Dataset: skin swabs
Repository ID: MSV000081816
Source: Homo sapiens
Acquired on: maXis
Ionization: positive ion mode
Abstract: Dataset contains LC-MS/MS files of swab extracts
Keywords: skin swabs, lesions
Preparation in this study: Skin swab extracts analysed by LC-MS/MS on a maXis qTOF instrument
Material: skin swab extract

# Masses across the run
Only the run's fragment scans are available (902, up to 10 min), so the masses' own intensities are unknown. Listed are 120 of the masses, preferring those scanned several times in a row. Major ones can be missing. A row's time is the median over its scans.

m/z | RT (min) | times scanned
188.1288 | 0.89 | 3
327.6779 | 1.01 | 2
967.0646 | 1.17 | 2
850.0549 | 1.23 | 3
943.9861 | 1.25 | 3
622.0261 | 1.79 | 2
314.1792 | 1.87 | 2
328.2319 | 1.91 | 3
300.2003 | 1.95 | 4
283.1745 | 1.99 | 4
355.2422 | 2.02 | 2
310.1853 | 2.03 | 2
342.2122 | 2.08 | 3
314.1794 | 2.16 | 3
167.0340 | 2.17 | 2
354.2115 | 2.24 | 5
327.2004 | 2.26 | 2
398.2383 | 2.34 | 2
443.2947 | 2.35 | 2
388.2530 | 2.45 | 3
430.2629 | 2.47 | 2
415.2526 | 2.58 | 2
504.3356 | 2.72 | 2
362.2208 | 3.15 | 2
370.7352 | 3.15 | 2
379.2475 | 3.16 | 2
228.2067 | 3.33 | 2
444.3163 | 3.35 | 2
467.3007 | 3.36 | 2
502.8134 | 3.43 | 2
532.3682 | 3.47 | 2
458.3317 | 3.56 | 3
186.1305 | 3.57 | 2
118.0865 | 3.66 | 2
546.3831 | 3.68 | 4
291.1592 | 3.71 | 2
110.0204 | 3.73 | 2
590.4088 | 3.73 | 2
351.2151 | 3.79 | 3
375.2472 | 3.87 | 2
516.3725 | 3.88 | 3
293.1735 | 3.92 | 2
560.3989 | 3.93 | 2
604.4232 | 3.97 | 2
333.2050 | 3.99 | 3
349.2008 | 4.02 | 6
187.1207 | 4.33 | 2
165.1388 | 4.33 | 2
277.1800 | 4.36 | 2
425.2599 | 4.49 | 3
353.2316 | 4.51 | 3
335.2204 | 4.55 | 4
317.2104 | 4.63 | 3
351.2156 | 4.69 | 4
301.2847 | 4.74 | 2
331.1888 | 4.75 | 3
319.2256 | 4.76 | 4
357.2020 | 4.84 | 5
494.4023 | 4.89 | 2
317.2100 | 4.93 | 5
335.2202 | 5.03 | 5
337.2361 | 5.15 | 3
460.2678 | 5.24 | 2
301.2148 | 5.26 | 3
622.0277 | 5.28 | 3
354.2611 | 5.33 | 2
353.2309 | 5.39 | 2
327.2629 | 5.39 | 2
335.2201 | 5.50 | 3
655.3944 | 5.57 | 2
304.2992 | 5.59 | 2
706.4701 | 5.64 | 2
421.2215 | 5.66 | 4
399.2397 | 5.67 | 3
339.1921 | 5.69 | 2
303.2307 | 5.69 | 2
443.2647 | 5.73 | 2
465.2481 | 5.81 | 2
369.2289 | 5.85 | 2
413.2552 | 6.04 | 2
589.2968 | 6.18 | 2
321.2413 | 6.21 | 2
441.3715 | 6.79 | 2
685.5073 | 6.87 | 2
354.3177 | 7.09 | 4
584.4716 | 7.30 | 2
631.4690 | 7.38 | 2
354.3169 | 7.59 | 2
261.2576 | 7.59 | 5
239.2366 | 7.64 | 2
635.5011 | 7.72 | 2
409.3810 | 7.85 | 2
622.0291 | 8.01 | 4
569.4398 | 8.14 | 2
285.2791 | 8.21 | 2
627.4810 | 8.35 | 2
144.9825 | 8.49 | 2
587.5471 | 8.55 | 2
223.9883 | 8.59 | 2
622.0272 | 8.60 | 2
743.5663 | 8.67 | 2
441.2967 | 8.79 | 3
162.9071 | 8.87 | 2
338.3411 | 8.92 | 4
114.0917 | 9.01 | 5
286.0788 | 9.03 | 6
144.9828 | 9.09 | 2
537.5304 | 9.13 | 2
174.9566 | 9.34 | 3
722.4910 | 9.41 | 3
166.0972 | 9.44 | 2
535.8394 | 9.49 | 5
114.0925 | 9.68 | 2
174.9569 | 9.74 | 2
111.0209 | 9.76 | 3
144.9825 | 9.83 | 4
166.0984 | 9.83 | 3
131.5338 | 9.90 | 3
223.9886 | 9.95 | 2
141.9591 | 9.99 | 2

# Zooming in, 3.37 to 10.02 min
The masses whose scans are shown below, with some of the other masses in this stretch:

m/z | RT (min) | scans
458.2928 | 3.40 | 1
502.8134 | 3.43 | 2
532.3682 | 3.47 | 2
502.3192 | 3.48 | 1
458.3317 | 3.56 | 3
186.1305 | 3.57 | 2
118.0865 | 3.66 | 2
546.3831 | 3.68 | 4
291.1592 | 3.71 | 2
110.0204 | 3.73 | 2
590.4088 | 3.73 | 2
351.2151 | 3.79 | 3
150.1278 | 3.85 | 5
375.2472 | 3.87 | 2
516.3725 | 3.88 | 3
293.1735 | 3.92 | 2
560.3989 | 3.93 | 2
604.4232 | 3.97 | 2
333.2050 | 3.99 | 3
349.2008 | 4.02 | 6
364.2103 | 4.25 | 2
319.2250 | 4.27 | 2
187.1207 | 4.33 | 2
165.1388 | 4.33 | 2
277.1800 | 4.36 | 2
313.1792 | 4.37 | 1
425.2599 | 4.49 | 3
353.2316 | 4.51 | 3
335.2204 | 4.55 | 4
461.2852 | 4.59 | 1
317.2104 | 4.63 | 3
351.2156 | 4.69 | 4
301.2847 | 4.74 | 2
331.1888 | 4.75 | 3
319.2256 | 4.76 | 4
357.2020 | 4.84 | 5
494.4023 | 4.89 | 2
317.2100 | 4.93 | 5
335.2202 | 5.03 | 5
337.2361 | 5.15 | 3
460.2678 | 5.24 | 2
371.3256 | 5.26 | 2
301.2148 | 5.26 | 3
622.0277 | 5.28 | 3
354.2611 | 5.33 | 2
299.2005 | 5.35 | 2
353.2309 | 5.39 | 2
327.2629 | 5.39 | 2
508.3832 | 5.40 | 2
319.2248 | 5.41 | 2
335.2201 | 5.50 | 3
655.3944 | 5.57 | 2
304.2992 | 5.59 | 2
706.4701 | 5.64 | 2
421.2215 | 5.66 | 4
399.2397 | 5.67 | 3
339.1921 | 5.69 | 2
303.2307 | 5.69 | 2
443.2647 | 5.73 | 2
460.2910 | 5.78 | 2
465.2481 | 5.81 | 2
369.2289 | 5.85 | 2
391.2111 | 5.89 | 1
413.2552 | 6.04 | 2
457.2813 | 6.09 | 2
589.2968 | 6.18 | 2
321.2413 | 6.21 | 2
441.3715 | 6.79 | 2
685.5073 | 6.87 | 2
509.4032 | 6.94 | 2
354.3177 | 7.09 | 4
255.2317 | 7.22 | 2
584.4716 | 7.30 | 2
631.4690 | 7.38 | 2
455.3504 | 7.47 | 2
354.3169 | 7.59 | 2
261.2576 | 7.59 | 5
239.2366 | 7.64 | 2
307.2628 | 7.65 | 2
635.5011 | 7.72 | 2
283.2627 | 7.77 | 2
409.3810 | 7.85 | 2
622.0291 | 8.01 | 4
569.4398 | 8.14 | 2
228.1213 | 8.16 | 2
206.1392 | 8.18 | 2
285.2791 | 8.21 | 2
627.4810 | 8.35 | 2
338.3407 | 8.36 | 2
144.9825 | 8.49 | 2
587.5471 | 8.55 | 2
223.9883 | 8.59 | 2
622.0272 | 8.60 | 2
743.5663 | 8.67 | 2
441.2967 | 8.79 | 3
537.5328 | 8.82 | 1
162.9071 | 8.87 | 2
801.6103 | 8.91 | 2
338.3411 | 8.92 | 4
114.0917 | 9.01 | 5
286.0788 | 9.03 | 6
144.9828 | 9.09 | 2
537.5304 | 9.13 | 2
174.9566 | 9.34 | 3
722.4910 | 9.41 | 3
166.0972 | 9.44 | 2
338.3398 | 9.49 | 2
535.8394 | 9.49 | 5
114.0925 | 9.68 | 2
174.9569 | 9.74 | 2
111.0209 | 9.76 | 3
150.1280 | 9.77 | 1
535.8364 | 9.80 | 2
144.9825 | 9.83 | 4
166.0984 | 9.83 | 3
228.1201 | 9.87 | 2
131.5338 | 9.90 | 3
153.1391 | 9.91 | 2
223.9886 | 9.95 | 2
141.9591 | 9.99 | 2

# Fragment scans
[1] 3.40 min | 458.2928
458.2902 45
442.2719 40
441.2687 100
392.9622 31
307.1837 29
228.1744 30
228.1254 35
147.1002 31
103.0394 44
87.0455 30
Ranked ion formulas (unconfirmed): C24H44NO5S+ 0.61. Top candidate: [M+NH4]+ of C24H40O5S. Assuming C24H44NO5S+: assigned product ions: 441.2687 C24H41O5S+, 228.1744 C16H22N+, 228.1254 C11H18NO4+, 147.1002 C7H15O3+, 103.0394 C4H7O3+, 87.0455 C4H7O2+. Neutral losses: NH3 to 441.2687.

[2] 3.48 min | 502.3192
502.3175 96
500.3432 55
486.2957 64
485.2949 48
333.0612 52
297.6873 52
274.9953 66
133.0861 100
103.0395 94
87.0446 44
Neutral losses: NH3 to 485.2949. Fragments with one fitting formula: 87.0446 C4H7O2+.

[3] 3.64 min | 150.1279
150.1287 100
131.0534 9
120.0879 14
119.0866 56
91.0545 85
Composition C10H16N+; not identified further. (p = 1.00). Likely class: Benzene and substituted derivatives.
Fragment ions: m/z 91.0545 C7H7+ (loss of C3H9N); m/z 119.0866 C9H11+ (loss of CH5N); m/z 150.1287 C10H16N+ precursor

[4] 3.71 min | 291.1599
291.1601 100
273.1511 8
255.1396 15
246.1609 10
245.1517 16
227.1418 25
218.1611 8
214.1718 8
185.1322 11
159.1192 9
Composition C17H23O4+; not identified further. (p = 0.98).
Fragment ions: m/z 185.1322 C14H17+; m/z 227.1418 C16H19O+ (loss of CH2O2 + H2O); m/z 245.1517 C16H21O2+ (loss of CH2O2); m/z 255.1396 C17H19O2+ (loss of 2 H2O); m/z 273.1511 C17H21O3+ (loss of H2O); m/z 291.1601 C17H23O4+ precursor

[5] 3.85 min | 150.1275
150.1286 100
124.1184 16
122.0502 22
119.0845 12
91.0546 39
Composition C10H16N+; not identified further. (p = 1.00). Likely class: Benzene and substituted derivatives.
Fragment ions: m/z 91.0546 C7H7+ (loss of C3H9N); m/z 119.0845 C9H11+ (loss of CH5N); m/z 150.1286 C10H16N+ precursor

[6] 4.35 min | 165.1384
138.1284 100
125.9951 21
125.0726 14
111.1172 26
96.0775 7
Ion C10H17N2+, likely [M+H]+ of C10H16N2; structure open. (p = 0.91).
Fragment ions: m/z 111.1172 C8H15+ (loss of C2H2N2); m/z 138.1284 C9H16N+ (loss of HCN)
Candidates for C10H16N2 [M+H]+, with the chance of each: 2,5-diisocyano-2,4-dimethylhexane, [C-]#[N+]C(C)C(C)CC(C)(C)[N+]#[C-], p=0.15; 1-isocyano-4-(isocyanomethyl)heptane, [C-]#[N+]CCCC(CCC)C[N+]#[C-], p=0.04; 2,5-diisocyano-2,5-dimethylhexane, [C-]#[N+]C(C)(C)CCC(C)(C)[N+]#[C-], p=0.03; something else, p=0.78

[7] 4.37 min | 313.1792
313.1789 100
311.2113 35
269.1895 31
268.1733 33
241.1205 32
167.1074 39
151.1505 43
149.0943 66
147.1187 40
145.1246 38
Best ion formula, uncertain: C20H25O3+. This ion alone may not settle the call.

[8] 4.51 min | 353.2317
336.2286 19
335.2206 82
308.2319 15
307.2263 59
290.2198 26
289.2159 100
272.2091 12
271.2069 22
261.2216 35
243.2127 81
Composition C20H33O5+; not identified further. (p = 1.00).
Fragment ions: m/z 243.2127 C18H27+; m/z 261.2216 C18H29O+ (loss of C2H4O4); m/z 271.2069 C19H27O+; m/z 289.2159 C19H29O2+ (loss of CH2O2 + H2O); m/z 307.2263 C19H31O3+ (loss of CH2O2); m/z 335.2206 C20H31O4+ (loss of H2O)

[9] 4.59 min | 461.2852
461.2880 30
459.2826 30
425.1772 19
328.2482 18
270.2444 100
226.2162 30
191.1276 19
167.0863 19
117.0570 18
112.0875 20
Ranked ion formulas (unconfirmed): C22H41N2O8+ 0.10.

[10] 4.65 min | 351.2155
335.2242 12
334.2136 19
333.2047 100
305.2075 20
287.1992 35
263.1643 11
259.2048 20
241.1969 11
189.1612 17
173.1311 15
Composition C20H31O5+; not identified further. (p = 0.99).
Fragment ions: m/z 173.1311 C13H17+; m/z 241.1969 C18H25+; m/z 259.2048 C18H27O+ (loss of C2H4O4); m/z 263.1643 C16H23O3+ (loss of C4H8O2); m/z 287.1992 C19H27O2+ (loss of CH2O2 + H2O); m/z 305.2075 C19H29O3+ (loss of CH2O2); m/z 333.2047 C20H29O4+ (loss of H2O)

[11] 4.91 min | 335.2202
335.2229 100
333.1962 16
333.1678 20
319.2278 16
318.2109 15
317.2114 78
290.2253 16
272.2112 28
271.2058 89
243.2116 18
Composition C20H31O4+; not identified further. (p = 0.96).
Fragment ions: m/z 243.2116 C18H27+ (loss of C2H4O4); m/z 271.2058 C19H27O+ (loss of CH2O2 + H2O); m/z 317.2114 C20H29O3+ (loss of H2O); m/z 335.2229 C20H31O4+ precursor

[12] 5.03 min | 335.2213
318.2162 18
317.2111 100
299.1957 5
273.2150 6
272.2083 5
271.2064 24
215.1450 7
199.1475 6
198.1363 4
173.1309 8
Ion C20H31O4+, likely [M+H]+ of C20H30O4; structure open. (p = 0.92).
Fragment ions: m/z 173.1309 C13H17+; m/z 199.1475 C15H19+; m/z 215.1450 C15H19O+; m/z 271.2064 C19H27O+ (loss of CH2O2 + H2O); m/z 317.2111 C20H29O3+ (loss of H2O)

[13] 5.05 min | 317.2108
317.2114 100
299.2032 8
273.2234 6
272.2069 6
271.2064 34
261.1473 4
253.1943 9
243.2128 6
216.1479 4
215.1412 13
Composition C20H29O3+; not identified further. (p = 0.99).
Fragment ions: m/z 215.1412 C15H19O+; m/z 243.2128 C18H27+ (loss of C2H2O3); m/z 253.1943 C19H25+ (loss of CH2O2 + H2O); m/z 261.1473 C16H21O3+ (loss of C4H8); m/z 271.2064 C19H27O+ (loss of CH2O2); m/z 273.2234 C19H29O+ (loss of CO2); m/z 299.2032 C20H27O2+ (loss of H2O); m/z 317.2114 C20H29O3+ precursor

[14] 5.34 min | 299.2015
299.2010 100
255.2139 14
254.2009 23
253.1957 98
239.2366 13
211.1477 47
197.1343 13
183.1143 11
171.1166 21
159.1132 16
Composition C20H27O2+; not identified further. (p = 0.96).
Fragment ions: m/z 171.1166 C13H15+; m/z 197.1343 C15H17+; m/z 211.1477 C16H19+ (loss of C4H8O2); m/z 253.1957 C19H25+ (loss of CH2O2); m/z 299.2010 C20H27O2+ precursor

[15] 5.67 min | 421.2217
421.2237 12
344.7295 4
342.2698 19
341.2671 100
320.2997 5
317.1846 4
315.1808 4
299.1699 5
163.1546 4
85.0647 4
Ion C18H38NaO7S+, likely [M+Na]+ of C18H38O7S; structure open. (p = 0.94).
Fragment ions: m/z 299.1699 C16H27O3S+; m/z 341.2671 C18H38NaO4+ (loss of SO3); m/z 421.2237 C18H38NaO7S+ precursor
Candidates for C18H38O7S [M+Na]+, with the chance of each: 2-[2-(2-dodecoxyethoxy)ethoxy]ethyl hydrogen sulfate, CCCCCCCCCCCCOCCOCCOCCOS(=O)(=O)O, p=0.46; something else, p=0.54

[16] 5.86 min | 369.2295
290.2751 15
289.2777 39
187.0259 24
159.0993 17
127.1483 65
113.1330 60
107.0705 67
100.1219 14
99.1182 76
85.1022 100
Ion C17H37O6S+, likely [M+H]+ of C17H36O6S; structure open. (p = 0.92).
Fragment ions: m/z 85.1022 C6H13+; m/z 99.1182 C7H15+; m/z 107.0705 C4H11O3+; m/z 113.1330 C8H17+; m/z 127.1483 C9H19+; m/z 187.0259 C4H11O6S+
Candidates for C17H36O6S [M+H]+, with the chance of each: 2-(2-tridecoxyethoxy)ethyl hydrogen sulfate, CCCCCCCCCCCCCOCCOCCOS(=O)(=O)O, p=0.27; 2-(2-tridecan-2-yloxyethoxy)ethyl hydrogen sulfate, CCCCCCCCCCCC(C)OCCOCCOS(=O)(=O)O, p=0.07; something else, p=0.66

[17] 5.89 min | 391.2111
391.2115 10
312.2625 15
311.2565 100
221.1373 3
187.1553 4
Comes out with scan 16, and the two masses fit one molecule, C17H36O6S, as [M+H]+ there and [M+Na]+ here. [M+Na]+ of C17H36O6S; a weak lead is 2-(2-tridecoxyethoxy)ethyl hydrogen sulfate, CCCCCCCCCCCCCOCCOCCOS(=O)(=O)O or something close to it. (p = 0.65).
Fragment ions: m/z 311.2565 C17H36NaO3+ (loss of SO3); m/z 391.2115 C17H36NaO6S+ precursor

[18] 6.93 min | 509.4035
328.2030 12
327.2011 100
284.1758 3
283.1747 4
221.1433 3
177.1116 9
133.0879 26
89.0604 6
Composition C27H57O8+; not identified further. This ion alone may not settle the call. (p = 0.94).
Fragment ions: m/z 283.1747 C12H27O7+; m/z 327.2011 C14H31O8+

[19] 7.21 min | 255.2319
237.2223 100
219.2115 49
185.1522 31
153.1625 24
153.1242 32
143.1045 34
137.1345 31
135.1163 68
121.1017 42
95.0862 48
Composition C16H31O2+; not identified further. (p = 1.00).
Fragment ions: m/z 95.0862 C7H11+; m/z 121.1017 C9H13+; m/z 135.1163 C10H15+; m/z 153.1625 C11H21+; m/z 185.1522 C11H21O2+ (loss of C5H10); m/z 219.2115 C16H27+ (loss of 2 H2O); m/z 237.2223 C16H29O+ (loss of H2O)

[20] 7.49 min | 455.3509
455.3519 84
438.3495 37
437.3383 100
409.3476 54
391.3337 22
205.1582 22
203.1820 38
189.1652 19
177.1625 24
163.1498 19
Composition C30H47O3+; not identified further. (p = 1.00). Likely class: Prenol lipids.
Fragment ions: m/z 163.1498 C12H19+; m/z 177.1625 C13H21+; m/z 189.1652 C14H21+; m/z 205.1582 C14H21O+; m/z 391.3337 C29H43+ (loss of CH2O2 + H2O); m/z 409.3476 C29H45O+ (loss of CH2O2); m/z 437.3383 C30H45O2+ (loss of H2O); m/z 455.3519 C30H47O3+ precursor
Candidates, with the chance of each: Hederagenin, CC1(C)CCC2(C(=O)O)CCC3(C)C(=CCC4C5(C)CCC(O)C(C)(CO)C5CCC43C)C2C1 as [M+H-H2O]+, p=0.25; Betulonic acid, C=C(C)C1CCC2(C(=O)O)CCC3(C)C(CCC4C5(C)CCC(=O)C(C)(C)C5CCC43C)C12 as [M+H]+, p=0.13; oleanonic acid, CC1(C)CCC2(C(=O)O)CCC3(C)C(=CCC4C5(C)CCC(=O)C(C)(C)C5CCC43C)C2C1 as [M+H]+, p=0.04; something else, p=0.58

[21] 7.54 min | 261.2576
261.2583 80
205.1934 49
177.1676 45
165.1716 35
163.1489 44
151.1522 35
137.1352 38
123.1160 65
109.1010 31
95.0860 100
Composition C19H33+; not identified further. (p = 0.97).
Fragment ions: m/z 95.0860 C7H11+; m/z 109.1010 C8H13+; m/z 123.1160 C9H15+; m/z 163.1489 C12H19+ (loss of C7H14); m/z 205.1934 C15H25+ (loss of C4H8); m/z 261.2583 C19H33+ precursor

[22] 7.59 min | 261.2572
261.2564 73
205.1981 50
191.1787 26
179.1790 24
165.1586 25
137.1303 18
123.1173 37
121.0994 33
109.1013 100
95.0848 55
Composition C19H33+; not identified further. (p = 1.00).
Fragment ions: m/z 95.0848 C7H11+; m/z 109.1013 C8H13+; m/z 121.0994 C9H13+; m/z 123.1173 C9H15+; m/z 179.1790 C13H23+ (loss of C6H10); m/z 191.1787 C14H23+ (loss of C5H10); m/z 261.2564 C19H33+ precursor

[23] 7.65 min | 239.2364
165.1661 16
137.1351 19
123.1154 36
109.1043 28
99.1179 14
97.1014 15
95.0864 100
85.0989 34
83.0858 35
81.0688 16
Composition C16H31O+; not identified further. (p = 1.00). Likely class: Fatty Acyls.
Fragment ions: m/z 81.0688 C6H9+; m/z 83.0858 C6H11+; m/z 95.0864 C7H11+; m/z 97.1014 C7H13+; m/z 99.1179 C7H15+; m/z 123.1154 C9H15+

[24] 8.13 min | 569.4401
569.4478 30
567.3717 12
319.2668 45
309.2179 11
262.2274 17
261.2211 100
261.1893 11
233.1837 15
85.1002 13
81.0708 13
Fragments with one fitting formula: 85.1002 C6H13+, 81.0708 C6H9+.

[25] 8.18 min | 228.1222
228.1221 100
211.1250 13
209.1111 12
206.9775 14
Best ion formula, uncertain: C9H19NNaO4+. This ion alone may not settle the call.

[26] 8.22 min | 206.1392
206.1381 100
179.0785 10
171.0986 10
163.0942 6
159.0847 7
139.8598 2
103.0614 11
Best ion formula, uncertain: C9H20NO4+. A better scan would help confirm this.

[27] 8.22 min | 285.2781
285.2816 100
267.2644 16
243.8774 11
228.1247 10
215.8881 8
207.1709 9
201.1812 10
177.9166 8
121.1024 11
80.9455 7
Best ion formula, uncertain: C18H37O2+. A better scan would help confirm this.

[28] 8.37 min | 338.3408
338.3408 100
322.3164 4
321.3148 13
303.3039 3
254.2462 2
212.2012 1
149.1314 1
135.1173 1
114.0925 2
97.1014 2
[M+H]+ of FA 22:1 amide, C22H43NO. (p = 0.93).
Fragment ions: m/z 97.1014 C7H13+; m/z 114.0925 C6H12NO+; m/z 135.1173 C10H15+; m/z 149.1314 C11H17+; m/z 212.2012 C13H26NO+; m/z 254.2462 C16H32NO+ (loss of C6H12); m/z 303.3039 C22H39+ (loss of H2O + NH3); m/z 321.3148 C22H41O+ (loss of NH3); m/z 338.3408 C22H44NO+ precursor

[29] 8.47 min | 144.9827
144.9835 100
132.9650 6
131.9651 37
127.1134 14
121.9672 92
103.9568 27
Reads as chromium adduct ion (CrC2H7NO3+). (p = 0.86)

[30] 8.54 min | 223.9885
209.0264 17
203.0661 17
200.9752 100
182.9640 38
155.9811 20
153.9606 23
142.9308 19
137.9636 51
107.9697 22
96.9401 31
Likely inorganic or metal-containing ion. A better scan would help confirm this. (p = 0.76)

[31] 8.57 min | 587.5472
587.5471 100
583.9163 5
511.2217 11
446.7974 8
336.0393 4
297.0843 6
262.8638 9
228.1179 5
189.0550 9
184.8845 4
Composition C36H72N2NaO2+; not identified further. This ion alone may not settle the call.

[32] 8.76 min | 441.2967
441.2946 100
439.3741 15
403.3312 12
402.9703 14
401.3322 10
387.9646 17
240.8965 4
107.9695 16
Composition C26H42NaO4+; not identified further. This ion alone may not settle the call.

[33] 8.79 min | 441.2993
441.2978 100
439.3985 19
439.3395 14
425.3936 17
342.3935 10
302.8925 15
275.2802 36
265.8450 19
Best ion formula, uncertain: C26H42NaO4+. This ion alone may not settle the call. Some main peaks are unassigned, so the spectrum may be mixed.

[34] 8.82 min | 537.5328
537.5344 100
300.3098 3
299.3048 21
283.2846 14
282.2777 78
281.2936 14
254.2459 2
[M+H]+ of C34H68N2O2; a weak lead is N-[2-(hexadecanoylamino)ethyl]hexadecanamide, CCCCCCCCCCCCCCCC(=O)NCCNC(=O)CCCCCCCCCCCCCCC or something close to it. (p = 0.68). Likely class: Fatty Acyls.
Fragment ions: m/z 281.2936 C18H37N2+; m/z 282.2777 C18H36NO+; m/z 299.3048 C18H39N2O+; m/z 537.5344 C34H69N2O2+ precursor

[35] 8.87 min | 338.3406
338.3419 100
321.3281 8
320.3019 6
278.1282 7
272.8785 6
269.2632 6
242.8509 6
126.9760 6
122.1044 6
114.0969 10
Best ion formula, uncertain: C22H44NO+. A better scan would help confirm this.

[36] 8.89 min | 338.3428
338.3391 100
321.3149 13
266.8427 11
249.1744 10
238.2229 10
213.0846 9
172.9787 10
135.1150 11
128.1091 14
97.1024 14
Best ion formula, uncertain: C22H44NO+.

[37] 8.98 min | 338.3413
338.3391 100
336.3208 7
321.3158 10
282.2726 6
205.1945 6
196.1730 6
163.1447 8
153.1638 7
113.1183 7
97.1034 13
Best ion formula, uncertain: C22H44NO+. A better scan would help confirm this.

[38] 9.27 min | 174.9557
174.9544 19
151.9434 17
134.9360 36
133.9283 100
Likely inorganic or metal-containing ion. A better scan would help confirm this. (p = 0.78)

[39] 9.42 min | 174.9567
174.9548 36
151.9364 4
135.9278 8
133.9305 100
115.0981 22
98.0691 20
Likely inorganic or metal-containing ion. A better scan would help confirm this. (p = 0.78)

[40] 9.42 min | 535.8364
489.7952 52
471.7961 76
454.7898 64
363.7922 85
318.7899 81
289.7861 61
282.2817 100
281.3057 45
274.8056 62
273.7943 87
Neutral losses: C2H6O to 489.7952.

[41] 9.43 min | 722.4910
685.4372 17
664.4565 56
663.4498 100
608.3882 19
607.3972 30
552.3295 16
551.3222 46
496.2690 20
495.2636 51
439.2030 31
Best ion formula, uncertain: C44H69NO5P+. (p = 0.58).
Fragment ions: m/z 439.2030 C26H32O4P+; m/z 495.2636 C30H40O4P+; m/z 551.3222 C34H48O4P+; m/z 552.3295 C33H47NO4P+; m/z 607.3972 C38H56O4P+; m/z 608.3882 C37H55NO4P+; m/z 663.4498 C42H64O4P+ (loss of C2H5NO)

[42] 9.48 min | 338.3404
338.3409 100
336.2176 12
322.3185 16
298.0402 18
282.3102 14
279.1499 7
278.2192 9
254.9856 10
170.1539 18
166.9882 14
Composition C22H44NO+; not identified further. A better scan would help confirm this.

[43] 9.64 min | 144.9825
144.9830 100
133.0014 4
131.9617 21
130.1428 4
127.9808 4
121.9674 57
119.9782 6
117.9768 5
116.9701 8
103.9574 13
Likely inorganic or metal-containing ion. (p = 0.80)

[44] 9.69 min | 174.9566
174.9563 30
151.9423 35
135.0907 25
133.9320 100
Likely inorganic or metal-containing ion. A better scan would help confirm this. (p = 0.78)

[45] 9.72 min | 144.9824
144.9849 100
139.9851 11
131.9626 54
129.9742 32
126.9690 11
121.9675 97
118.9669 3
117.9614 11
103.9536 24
Reads as iron adduct ion (FeC3H7NO2+). (p = 0.95)

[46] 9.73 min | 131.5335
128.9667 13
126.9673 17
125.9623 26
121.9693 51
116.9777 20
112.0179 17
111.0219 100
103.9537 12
Likely inorganic or metal-containing ion. A better scan would help confirm this. (p = 0.75)

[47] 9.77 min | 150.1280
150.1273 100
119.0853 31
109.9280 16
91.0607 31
Composition C10H16N+; not identified further.

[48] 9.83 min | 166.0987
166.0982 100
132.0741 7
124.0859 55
Ion C8H12N3O+, likely [M+H]+ of C8H11N3O; structure open. A better scan would help confirm this. (p = 0.76).
Fragment ions: m/z 124.0859 C6H10N3+ (loss of C2H2O); m/z 166.0982 C8H12N3O+ precursor

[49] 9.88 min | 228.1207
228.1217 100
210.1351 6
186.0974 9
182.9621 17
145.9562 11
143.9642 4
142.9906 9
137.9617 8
Best ion formula, uncertain: C9H19NNaO4+. This ion alone may not settle the call.

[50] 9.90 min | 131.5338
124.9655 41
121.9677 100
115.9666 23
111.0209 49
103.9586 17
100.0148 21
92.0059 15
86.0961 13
Likely inorganic or metal-containing ion. A better scan would help confirm this. (p = 0.63)

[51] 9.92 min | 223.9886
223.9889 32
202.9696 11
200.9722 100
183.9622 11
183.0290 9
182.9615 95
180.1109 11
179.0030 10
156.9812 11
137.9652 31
Likely inorganic or metal-containing ion. A better scan would help confirm this. (p = 0.78)

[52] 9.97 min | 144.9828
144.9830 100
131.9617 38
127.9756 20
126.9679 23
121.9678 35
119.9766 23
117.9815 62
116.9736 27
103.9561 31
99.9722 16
Best ion formula, uncertain: C5H2N2NaS+. Some main peaks are unassigned, so the spectrum may be mixed.

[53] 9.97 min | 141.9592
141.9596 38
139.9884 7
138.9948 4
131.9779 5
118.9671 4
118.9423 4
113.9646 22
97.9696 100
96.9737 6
Likely inorganic or metal-containing ion. (p = 0.80)

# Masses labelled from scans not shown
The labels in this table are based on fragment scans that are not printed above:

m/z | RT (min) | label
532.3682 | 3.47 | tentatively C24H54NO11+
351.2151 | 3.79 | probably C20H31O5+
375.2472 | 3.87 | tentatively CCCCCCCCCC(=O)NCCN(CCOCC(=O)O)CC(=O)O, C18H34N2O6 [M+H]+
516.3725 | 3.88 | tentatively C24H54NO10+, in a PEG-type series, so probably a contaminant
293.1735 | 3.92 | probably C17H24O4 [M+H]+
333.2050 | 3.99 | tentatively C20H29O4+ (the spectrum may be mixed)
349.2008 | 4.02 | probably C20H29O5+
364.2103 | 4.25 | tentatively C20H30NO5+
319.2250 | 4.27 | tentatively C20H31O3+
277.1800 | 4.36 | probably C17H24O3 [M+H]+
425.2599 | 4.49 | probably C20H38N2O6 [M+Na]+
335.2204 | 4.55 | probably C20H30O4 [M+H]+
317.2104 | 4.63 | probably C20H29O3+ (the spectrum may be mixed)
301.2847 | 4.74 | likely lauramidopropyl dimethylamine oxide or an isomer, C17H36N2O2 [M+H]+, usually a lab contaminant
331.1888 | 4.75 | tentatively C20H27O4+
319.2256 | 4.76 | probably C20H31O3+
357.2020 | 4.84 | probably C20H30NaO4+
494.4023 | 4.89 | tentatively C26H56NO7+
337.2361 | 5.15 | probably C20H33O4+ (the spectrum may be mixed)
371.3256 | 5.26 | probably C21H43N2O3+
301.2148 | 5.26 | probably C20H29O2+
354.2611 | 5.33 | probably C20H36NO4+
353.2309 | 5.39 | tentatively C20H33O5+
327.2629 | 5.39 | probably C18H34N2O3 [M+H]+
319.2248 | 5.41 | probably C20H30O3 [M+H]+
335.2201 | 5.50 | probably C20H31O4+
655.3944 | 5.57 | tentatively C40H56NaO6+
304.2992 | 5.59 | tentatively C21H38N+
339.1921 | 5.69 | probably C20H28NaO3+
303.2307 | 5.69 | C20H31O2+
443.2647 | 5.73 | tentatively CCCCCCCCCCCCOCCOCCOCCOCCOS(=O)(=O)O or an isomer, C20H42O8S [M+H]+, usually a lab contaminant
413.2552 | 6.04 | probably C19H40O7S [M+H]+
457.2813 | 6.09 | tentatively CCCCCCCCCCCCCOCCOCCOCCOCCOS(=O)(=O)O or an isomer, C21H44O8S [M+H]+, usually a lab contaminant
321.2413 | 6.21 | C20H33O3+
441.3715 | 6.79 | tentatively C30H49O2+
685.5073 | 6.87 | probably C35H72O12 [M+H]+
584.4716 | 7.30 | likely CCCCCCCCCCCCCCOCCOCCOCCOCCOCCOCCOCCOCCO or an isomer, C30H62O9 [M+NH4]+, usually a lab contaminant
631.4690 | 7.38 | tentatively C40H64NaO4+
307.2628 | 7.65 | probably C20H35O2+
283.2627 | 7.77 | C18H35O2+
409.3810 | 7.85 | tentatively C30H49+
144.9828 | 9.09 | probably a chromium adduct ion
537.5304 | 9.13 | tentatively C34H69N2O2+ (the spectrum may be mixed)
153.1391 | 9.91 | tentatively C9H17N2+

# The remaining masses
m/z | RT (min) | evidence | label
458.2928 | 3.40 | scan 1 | unknown
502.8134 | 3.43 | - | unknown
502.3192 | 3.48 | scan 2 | unknown
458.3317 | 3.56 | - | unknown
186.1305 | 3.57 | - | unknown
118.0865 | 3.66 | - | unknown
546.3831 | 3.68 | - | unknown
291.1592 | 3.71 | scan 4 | C17H23O4+
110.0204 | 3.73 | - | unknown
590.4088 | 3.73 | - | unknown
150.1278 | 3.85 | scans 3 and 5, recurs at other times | C10H16N+ (perhaps background, or a peak's tail)
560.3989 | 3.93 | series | likely an ethoxylated polymer, in a series 44.026 Da apart in neutral mass
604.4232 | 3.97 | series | likely an ethoxylated polymer, in a series 44.026 Da apart in neutral mass
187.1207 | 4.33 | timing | probably [M+Na]+ of the molecule that gives 165.1388 (C10H16N2)
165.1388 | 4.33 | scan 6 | probably C10H16N2 [M+H]+
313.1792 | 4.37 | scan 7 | tentatively C20H25O3+
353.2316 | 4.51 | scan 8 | C20H33O5+
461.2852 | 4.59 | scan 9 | unknown
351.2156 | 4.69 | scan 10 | C20H31O5+
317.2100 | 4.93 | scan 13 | C20H29O3+
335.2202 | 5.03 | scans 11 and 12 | probably C20H30O4 [M+H]+
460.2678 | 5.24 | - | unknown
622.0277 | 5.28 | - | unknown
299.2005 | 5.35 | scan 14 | C20H27O2+
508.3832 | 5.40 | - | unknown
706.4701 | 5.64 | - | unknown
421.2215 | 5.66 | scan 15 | probably C18H38O7S [M+Na]+, in a PEG-type series, so probably a contaminant
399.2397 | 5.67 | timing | probably [M+H]+ of the molecule that gives 421.2215 (C18H38O7S), in a PEG-type series, so probably a contaminant
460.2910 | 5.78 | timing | probably [M+NH4]+ of the molecule that gives 443.2647 (tentatively CCCCCCCCCCCCOCCOCCOCCOCCOS(=O)(=O)O or an isomer), usually a lab contaminant
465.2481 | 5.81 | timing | probably [M+Na]+ of the molecule that gives 443.2647 (tentatively CCCCCCCCCCCCOCCOCCOCCOCCOS(=O)(=O)O or an isomer), usually a lab contaminant
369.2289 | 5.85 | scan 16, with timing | probably [M+H]+ of the molecule that gives 391.2111 (tentatively 2-(2-tridecoxyethoxy)ethyl hydrogen sulfate or an isomer), usually a lab contaminant
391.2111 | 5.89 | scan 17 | tentatively 2-(2-tridecoxyethoxy)ethyl hydrogen sulfate or an isomer, C17H36O6S [M+Na]+, usually a lab contaminant
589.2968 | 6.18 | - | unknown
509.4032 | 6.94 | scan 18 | probably C27H57O8+
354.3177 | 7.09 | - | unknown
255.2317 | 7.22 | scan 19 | C16H31O2+
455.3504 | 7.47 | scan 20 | C30H47O3+
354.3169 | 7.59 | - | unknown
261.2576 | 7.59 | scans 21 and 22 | C19H33+
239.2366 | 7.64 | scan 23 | C16H31O+
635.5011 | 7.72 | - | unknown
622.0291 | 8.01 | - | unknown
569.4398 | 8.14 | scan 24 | unknown
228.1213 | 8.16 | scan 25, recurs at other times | tentatively C9H19NNaO4+ (perhaps background, or a peak's tail)
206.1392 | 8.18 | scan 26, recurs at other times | tentatively C9H20NO4+ (perhaps background, or a peak's tail)
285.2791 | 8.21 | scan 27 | tentatively C18H37O2+
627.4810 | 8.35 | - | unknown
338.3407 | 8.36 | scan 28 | FA 22:1 amide, C22H43NO [M+H]+, usually a lab contaminant
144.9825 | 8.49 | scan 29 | probably a chromium adduct ion
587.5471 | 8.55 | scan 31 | probably C36H72N2NaO2+
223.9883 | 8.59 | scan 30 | probably an inorganic or metal-containing ion
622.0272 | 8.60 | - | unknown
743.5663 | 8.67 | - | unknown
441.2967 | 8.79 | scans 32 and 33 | probably C26H42NaO4+
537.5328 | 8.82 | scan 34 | tentatively N-[2-(hexadecanoylamino)ethyl]hexadecanamide or an isomer, C34H68N2O2 [M+H]+, usually a lab contaminant
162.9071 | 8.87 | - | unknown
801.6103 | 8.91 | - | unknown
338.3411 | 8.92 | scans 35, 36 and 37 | tentatively C22H44NO+
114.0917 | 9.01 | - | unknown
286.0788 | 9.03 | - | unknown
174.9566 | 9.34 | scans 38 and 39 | probably an inorganic or metal-containing ion
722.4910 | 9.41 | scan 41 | tentatively C44H69NO5P+
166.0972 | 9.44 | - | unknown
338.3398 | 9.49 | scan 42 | probably C22H44NO+
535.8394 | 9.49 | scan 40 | unknown
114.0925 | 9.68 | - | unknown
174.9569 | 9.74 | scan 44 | probably an inorganic or metal-containing ion
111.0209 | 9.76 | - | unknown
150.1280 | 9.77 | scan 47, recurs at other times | probably C10H16N+ (perhaps background, or a peak's tail)
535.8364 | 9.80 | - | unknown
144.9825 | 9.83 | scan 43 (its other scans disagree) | probably an inorganic or metal-containing ion
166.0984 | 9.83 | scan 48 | probably C8H11N3O [M+H]+
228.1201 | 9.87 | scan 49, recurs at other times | tentatively C9H19NNaO4+ (perhaps background, or a peak's tail)
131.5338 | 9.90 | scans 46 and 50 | probably an inorganic or metal-containing ion
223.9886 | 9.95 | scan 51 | probably an inorganic or metal-containing ion
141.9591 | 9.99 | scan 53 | probably an inorganic or metal-containing ion

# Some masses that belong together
- At 4.33 min, 2 masses probably come from one molecule, C10H16N2: 165.1388 [M+H]+ and 187.1207 [M+Na]+.
- At 5.66 min, 2 masses probably come from one molecule, C18H38O7S, in a PEG-type series, so probably a contaminant: 421.2215 [M+Na]+ and 399.2397 [M+H]+.
- At 5.73 min, 3 masses probably come from one molecule, tentatively CCCCCCCCCCCCOCCOCCOCCOCCOS(=O)(=O)O or an isomer (C20H42O8S), usually a lab contaminant: 443.2647 [M+H]+, 465.2481 [M+Na]+ and 460.2910 [M+NH4]+.
- At 5.89 min, 2 masses probably come from one molecule, tentatively 2-(2-tridecoxyethoxy)ethyl hydrogen sulfate or an isomer (C17H36O6S), usually a lab contaminant: 391.2111 [M+Na]+ and 369.2289 [M+H]+.